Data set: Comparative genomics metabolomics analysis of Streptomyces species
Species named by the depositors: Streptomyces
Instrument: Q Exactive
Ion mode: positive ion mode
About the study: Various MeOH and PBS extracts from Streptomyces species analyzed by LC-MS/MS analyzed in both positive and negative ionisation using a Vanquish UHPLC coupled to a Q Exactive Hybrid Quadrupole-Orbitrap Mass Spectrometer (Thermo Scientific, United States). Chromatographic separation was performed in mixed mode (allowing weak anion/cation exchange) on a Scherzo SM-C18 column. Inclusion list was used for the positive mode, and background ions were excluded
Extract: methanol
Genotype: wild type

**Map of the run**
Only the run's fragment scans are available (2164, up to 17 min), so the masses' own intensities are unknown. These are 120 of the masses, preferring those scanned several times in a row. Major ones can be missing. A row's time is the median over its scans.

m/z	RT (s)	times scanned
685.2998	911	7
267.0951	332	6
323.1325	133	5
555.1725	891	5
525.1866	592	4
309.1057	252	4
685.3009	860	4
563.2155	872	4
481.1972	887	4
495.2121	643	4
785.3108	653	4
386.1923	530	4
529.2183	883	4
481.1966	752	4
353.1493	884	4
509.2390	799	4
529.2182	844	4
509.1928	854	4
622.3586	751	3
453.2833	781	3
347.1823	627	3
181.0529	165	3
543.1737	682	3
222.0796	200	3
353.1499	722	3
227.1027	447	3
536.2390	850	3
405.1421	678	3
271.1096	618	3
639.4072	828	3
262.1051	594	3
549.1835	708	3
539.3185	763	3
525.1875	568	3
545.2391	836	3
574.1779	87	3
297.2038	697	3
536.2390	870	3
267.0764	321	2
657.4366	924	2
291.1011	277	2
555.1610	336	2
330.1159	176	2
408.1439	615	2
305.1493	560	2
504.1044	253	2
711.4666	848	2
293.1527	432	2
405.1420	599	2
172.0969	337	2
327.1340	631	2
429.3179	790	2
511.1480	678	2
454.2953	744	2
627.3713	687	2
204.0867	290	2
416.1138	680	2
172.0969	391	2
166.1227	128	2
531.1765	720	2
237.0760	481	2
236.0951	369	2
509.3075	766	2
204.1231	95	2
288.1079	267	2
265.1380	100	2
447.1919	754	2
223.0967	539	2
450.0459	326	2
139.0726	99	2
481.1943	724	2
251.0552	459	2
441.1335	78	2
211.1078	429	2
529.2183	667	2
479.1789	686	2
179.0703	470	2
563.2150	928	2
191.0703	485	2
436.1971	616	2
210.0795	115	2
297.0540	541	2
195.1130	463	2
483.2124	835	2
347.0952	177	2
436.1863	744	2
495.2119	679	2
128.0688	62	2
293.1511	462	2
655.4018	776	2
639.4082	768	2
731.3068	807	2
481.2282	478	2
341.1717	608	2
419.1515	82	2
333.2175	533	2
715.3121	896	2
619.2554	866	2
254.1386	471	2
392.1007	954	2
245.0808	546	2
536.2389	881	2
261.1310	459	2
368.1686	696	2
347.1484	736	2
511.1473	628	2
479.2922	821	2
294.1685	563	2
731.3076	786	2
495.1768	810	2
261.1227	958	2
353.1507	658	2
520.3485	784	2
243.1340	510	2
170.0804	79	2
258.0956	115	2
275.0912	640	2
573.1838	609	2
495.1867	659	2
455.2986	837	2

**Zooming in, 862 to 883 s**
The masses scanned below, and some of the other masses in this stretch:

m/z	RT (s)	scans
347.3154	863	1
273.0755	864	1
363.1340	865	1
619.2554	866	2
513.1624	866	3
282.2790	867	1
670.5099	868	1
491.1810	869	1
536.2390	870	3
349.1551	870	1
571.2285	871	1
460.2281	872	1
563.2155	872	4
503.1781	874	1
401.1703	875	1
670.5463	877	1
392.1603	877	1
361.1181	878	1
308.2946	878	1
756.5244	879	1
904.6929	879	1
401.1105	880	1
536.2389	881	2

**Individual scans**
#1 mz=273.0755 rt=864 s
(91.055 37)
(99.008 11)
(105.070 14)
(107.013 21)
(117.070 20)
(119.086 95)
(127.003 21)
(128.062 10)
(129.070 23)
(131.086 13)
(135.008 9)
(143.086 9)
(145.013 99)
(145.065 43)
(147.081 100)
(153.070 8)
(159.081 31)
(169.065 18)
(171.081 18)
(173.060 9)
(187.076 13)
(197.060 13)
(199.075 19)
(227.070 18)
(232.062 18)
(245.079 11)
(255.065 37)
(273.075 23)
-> Losses from the precursor: H2O to 255.065, CH2O2 to 227.070, C2H2O3 to 199.075, C3H2O3 to 187.076. Likely formula C15H12O5 ([M+H]+, ion C15H13O5+). Confidence 0.79.

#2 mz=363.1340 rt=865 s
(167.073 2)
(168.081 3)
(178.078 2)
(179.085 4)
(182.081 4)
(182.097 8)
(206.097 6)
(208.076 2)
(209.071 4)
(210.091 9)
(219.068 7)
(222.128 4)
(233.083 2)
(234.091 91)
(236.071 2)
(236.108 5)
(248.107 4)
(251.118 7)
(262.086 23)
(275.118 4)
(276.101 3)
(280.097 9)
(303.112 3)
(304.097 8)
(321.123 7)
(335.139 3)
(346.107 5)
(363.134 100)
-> Losses from the precursor: C5H7NO3 to 234.091. Likely formula C21H18N2O4 ([M+H]+, ion C21H19N2O4+). Confidence 0.84.

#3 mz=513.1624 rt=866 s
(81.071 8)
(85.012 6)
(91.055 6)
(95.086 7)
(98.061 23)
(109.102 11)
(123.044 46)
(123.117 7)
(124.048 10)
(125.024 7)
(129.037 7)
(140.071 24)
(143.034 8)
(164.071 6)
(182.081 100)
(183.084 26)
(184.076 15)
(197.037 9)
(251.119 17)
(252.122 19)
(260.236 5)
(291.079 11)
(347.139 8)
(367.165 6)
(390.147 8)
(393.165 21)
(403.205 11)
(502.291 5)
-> Best ion formula, uncertain: C27H26N2NaO7+. Another ion of the same compound would help confirm this. Confidence 0.74.

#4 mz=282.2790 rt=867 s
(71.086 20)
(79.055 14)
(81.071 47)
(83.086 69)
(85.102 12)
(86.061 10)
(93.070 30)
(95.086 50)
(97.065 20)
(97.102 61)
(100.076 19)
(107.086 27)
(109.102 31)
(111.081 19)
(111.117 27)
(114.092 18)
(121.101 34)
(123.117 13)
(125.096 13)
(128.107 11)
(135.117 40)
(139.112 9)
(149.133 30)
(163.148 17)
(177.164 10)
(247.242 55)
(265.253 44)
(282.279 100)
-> Ion formula C18H36NO+; adduct and structure open. Confidence 1.00.

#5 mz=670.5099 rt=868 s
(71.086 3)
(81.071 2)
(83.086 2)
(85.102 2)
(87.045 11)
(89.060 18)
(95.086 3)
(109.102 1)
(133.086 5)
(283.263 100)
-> Likely CCCCCCCCCCCCCCCC(=O)OCCOCCOCCOCCOCCOCCOCCOCCOCCO or a close isomer (C34H68O11, [M+NH4]+). Confidence 0.73.

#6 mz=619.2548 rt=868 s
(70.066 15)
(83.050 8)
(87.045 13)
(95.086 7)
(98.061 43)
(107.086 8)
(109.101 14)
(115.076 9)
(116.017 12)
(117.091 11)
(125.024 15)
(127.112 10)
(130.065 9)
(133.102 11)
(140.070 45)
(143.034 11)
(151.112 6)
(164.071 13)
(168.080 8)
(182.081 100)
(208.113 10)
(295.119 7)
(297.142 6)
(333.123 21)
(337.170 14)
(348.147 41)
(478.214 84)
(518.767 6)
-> Fragments with one fitting formula: 125.024 C6H5O3+, 117.091 C6H13O2+, 109.101 C8H13+, 98.061 C5H8NO+, 87.045 C4H7O2+.

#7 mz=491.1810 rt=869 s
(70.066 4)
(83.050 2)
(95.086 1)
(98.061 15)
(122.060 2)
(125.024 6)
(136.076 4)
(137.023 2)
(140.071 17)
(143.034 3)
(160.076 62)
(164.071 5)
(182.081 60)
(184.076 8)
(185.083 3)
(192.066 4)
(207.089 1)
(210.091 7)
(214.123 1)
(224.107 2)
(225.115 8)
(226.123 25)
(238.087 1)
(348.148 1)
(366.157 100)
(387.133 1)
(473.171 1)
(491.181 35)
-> Likely formula C27H26N2O7 ([M+H]+, ion C27H27N2O7+). Confidence 0.85.

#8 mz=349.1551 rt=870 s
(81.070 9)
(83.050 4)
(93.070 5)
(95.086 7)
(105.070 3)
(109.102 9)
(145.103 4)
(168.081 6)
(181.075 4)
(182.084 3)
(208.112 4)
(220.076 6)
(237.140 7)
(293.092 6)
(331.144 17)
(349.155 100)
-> Best ion formula, uncertain: C21H21N2O3+. Another ion of the same compound would help confirm this. Confidence 0.53.

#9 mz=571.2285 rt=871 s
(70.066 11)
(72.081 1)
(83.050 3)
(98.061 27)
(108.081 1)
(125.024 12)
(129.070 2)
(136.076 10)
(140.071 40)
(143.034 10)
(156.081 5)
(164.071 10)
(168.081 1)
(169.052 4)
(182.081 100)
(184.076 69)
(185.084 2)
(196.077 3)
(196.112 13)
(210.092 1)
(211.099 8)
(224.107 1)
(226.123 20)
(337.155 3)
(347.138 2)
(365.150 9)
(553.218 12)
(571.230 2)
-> Losses from the precursor: H2O to 553.218. Fragments with one fitting formula: 143.034 C6H7O4+, 140.071 C7H10NO2+, 136.076 C8H10NO+, 125.024 C6H5O3+, 98.061 C5H8NO+. Candidate ion formulas, none certain: C29H35N2O10+, score 0.66. The first would be C29H34N2O10 as [M+H]+.

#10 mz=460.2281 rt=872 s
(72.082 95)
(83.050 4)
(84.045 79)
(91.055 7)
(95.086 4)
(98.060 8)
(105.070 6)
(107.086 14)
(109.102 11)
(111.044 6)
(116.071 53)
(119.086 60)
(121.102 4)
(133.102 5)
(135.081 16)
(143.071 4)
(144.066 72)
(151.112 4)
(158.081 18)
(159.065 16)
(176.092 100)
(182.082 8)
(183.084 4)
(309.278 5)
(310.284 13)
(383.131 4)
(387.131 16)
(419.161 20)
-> Fragments with one fitting formula: 158.081 C7H12NO3+, 144.066 C6H10NO3+, 119.086 C9H11+, 116.071 C5H10NO2+, 84.045 C4H6NO+.

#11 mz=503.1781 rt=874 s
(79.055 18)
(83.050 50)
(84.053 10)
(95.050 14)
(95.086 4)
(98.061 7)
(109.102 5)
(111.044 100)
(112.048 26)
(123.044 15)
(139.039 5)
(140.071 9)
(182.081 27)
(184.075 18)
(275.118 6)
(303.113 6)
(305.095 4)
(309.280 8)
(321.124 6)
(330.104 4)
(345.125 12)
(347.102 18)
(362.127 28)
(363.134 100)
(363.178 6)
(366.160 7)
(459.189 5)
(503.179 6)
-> Fragments with one fitting formula: 140.071 C7H10NO2+, 123.044 C7H7O2+, 111.044 C6H7O2+, 83.050 C5H7O+, 79.055 C6H7+.

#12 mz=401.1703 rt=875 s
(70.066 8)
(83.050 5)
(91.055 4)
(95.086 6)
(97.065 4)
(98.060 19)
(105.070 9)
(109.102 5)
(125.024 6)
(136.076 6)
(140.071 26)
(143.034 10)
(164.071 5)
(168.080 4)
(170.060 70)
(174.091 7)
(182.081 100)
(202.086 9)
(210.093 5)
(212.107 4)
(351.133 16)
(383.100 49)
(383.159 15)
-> Best ion formula, uncertain: C21H25N2O6+. Another ion of the same compound would help confirm this. Confidence 0.63.

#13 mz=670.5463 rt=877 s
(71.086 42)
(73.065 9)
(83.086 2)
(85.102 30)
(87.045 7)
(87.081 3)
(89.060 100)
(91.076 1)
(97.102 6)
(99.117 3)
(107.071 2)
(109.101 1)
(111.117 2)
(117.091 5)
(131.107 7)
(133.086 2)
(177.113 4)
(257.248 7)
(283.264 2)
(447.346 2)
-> Tentatively CCCCCCCCCCCCCCOCC(C)OCC(C)OCC(C)OCCOCCOCCOCCOCCOCCO or a related isomer (C35H72O10, [M+NH4]+). Confidence 0.51. Likely class: Organooxygen compounds.

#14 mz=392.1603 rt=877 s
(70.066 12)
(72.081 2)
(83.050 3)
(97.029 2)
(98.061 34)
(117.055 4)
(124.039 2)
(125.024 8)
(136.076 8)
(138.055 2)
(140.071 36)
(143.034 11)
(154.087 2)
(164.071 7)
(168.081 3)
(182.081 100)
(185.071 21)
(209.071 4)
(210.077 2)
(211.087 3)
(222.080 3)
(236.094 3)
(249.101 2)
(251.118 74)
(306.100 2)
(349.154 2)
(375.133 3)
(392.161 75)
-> Best ion formula, uncertain: C22H22N3O4+. Confidence 0.50.

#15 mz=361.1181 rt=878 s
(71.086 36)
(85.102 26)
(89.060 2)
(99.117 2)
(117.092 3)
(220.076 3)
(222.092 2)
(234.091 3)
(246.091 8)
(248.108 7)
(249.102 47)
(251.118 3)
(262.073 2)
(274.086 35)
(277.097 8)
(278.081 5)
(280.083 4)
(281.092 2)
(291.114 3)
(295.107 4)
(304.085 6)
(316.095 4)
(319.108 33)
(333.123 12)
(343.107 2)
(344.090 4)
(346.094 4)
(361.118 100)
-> Losses from the precursor: CO to 333.123, C2H2O to 319.108. Likely formula C21H16N2O4 ([M+H]+, ion C21H17N2O4+). Confidence 0.80.

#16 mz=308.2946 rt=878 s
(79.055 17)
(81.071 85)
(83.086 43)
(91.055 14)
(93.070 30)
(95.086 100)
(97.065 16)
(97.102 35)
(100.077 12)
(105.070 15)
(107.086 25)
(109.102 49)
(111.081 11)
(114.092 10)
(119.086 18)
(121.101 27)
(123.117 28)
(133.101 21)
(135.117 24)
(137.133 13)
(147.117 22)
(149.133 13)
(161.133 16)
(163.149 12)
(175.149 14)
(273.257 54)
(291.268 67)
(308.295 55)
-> Losses from the precursor: NH3 to 291.268, H2O + NH3 to 273.257. Likely formula C20H37NO ([M+H]+, ion C20H38NO+). Confidence 0.89.

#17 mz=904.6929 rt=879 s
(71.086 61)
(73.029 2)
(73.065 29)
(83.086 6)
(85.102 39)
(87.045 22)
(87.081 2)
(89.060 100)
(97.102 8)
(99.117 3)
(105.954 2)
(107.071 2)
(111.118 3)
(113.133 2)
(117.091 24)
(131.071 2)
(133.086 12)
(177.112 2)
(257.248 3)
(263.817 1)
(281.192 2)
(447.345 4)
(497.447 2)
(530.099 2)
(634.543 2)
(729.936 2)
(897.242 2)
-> Likely formula C46H94O15 ([M+NH4]+, ion C46H98NO15+). Confidence 0.94.
Structure candidates for C46H94O15 [M+NH4]+, most likely first:
- 0.49 CCCCCCCCCCCCCCCCCCOCCOCCOCCOCCOCCOCCOCCOCCOCCOCCOCCOCCOCCOCCO
- 0.51 other

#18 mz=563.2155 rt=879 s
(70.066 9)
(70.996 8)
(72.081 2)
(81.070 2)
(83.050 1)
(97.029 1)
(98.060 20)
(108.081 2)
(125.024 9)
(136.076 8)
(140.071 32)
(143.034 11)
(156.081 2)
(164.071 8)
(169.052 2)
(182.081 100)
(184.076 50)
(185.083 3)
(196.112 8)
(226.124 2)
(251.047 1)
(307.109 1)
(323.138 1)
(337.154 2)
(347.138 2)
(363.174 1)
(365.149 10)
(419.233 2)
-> Fragments with one fitting formula: 143.034 C6H7O4+, 140.071 C7H10NO2+, 136.076 C8H10NO+, 125.024 C6H5O3+, 98.060 C5H8NO+.

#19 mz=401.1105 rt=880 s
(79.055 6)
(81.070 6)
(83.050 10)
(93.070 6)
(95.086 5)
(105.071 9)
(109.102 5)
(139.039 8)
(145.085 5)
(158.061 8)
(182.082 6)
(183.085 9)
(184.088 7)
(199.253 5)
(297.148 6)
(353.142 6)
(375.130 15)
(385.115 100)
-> Best ion formula, uncertain: C21H18N2NaO5+. Another ion of the same compound would help confirm this.

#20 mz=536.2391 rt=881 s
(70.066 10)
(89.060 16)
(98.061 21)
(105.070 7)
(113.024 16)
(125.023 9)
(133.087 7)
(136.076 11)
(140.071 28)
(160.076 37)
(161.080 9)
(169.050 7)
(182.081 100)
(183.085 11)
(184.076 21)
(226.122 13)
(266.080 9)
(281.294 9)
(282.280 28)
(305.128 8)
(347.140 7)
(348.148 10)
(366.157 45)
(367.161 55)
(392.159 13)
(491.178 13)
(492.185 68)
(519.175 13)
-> Best ion formula, uncertain: C29H34N3O7+. Another ion of the same compound would help confirm this. Confidence 0.57.

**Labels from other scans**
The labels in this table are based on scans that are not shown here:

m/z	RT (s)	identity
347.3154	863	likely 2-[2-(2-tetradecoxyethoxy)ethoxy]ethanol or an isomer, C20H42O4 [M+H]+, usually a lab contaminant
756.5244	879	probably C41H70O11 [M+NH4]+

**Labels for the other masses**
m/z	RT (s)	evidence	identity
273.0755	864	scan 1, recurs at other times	probably C15H12O5 [M+H]+ (perhaps background, or a peak's tail)
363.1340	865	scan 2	probably C21H18N2O4 [M+H]+
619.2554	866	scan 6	unassigned
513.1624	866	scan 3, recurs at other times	tentatively C27H26N2NaO7+ (perhaps background, or a peak's tail)
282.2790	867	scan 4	C18H36NO+
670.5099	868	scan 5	likely CCCCCCCCCCCCCCCC(=O)OCCOCCOCCOCCOCCOCCOCCOCCOCCO or an isomer, C34H68O11 [M+NH4]+, usually a lab contaminant
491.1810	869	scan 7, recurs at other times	probably C27H26N2O7 [M+H]+ (perhaps background, or a peak's tail)
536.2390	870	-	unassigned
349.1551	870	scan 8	tentatively C21H21N2O3+
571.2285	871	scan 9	unassigned
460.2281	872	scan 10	unassigned
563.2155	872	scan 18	unassigned
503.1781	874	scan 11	unassigned
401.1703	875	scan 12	tentatively C21H25N2O6+
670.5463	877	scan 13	tentatively CCCCCCCCCCCCCCOCC(C)OCC(C)OCC(C)OCCOCCOCCOCCOCCOCCO or an isomer, C35H72O10 [M+NH4]+, usually a lab contaminant
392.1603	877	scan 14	tentatively C22H22N3O4+
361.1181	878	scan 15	probably C21H16N2O4 [M+H]+
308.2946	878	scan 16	probably C20H37NO [M+H]+
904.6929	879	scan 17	probably C46H94O15 [M+NH4]+
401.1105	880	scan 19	tentatively C21H18N2NaO5+
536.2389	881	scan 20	tentatively C29H34N3O7+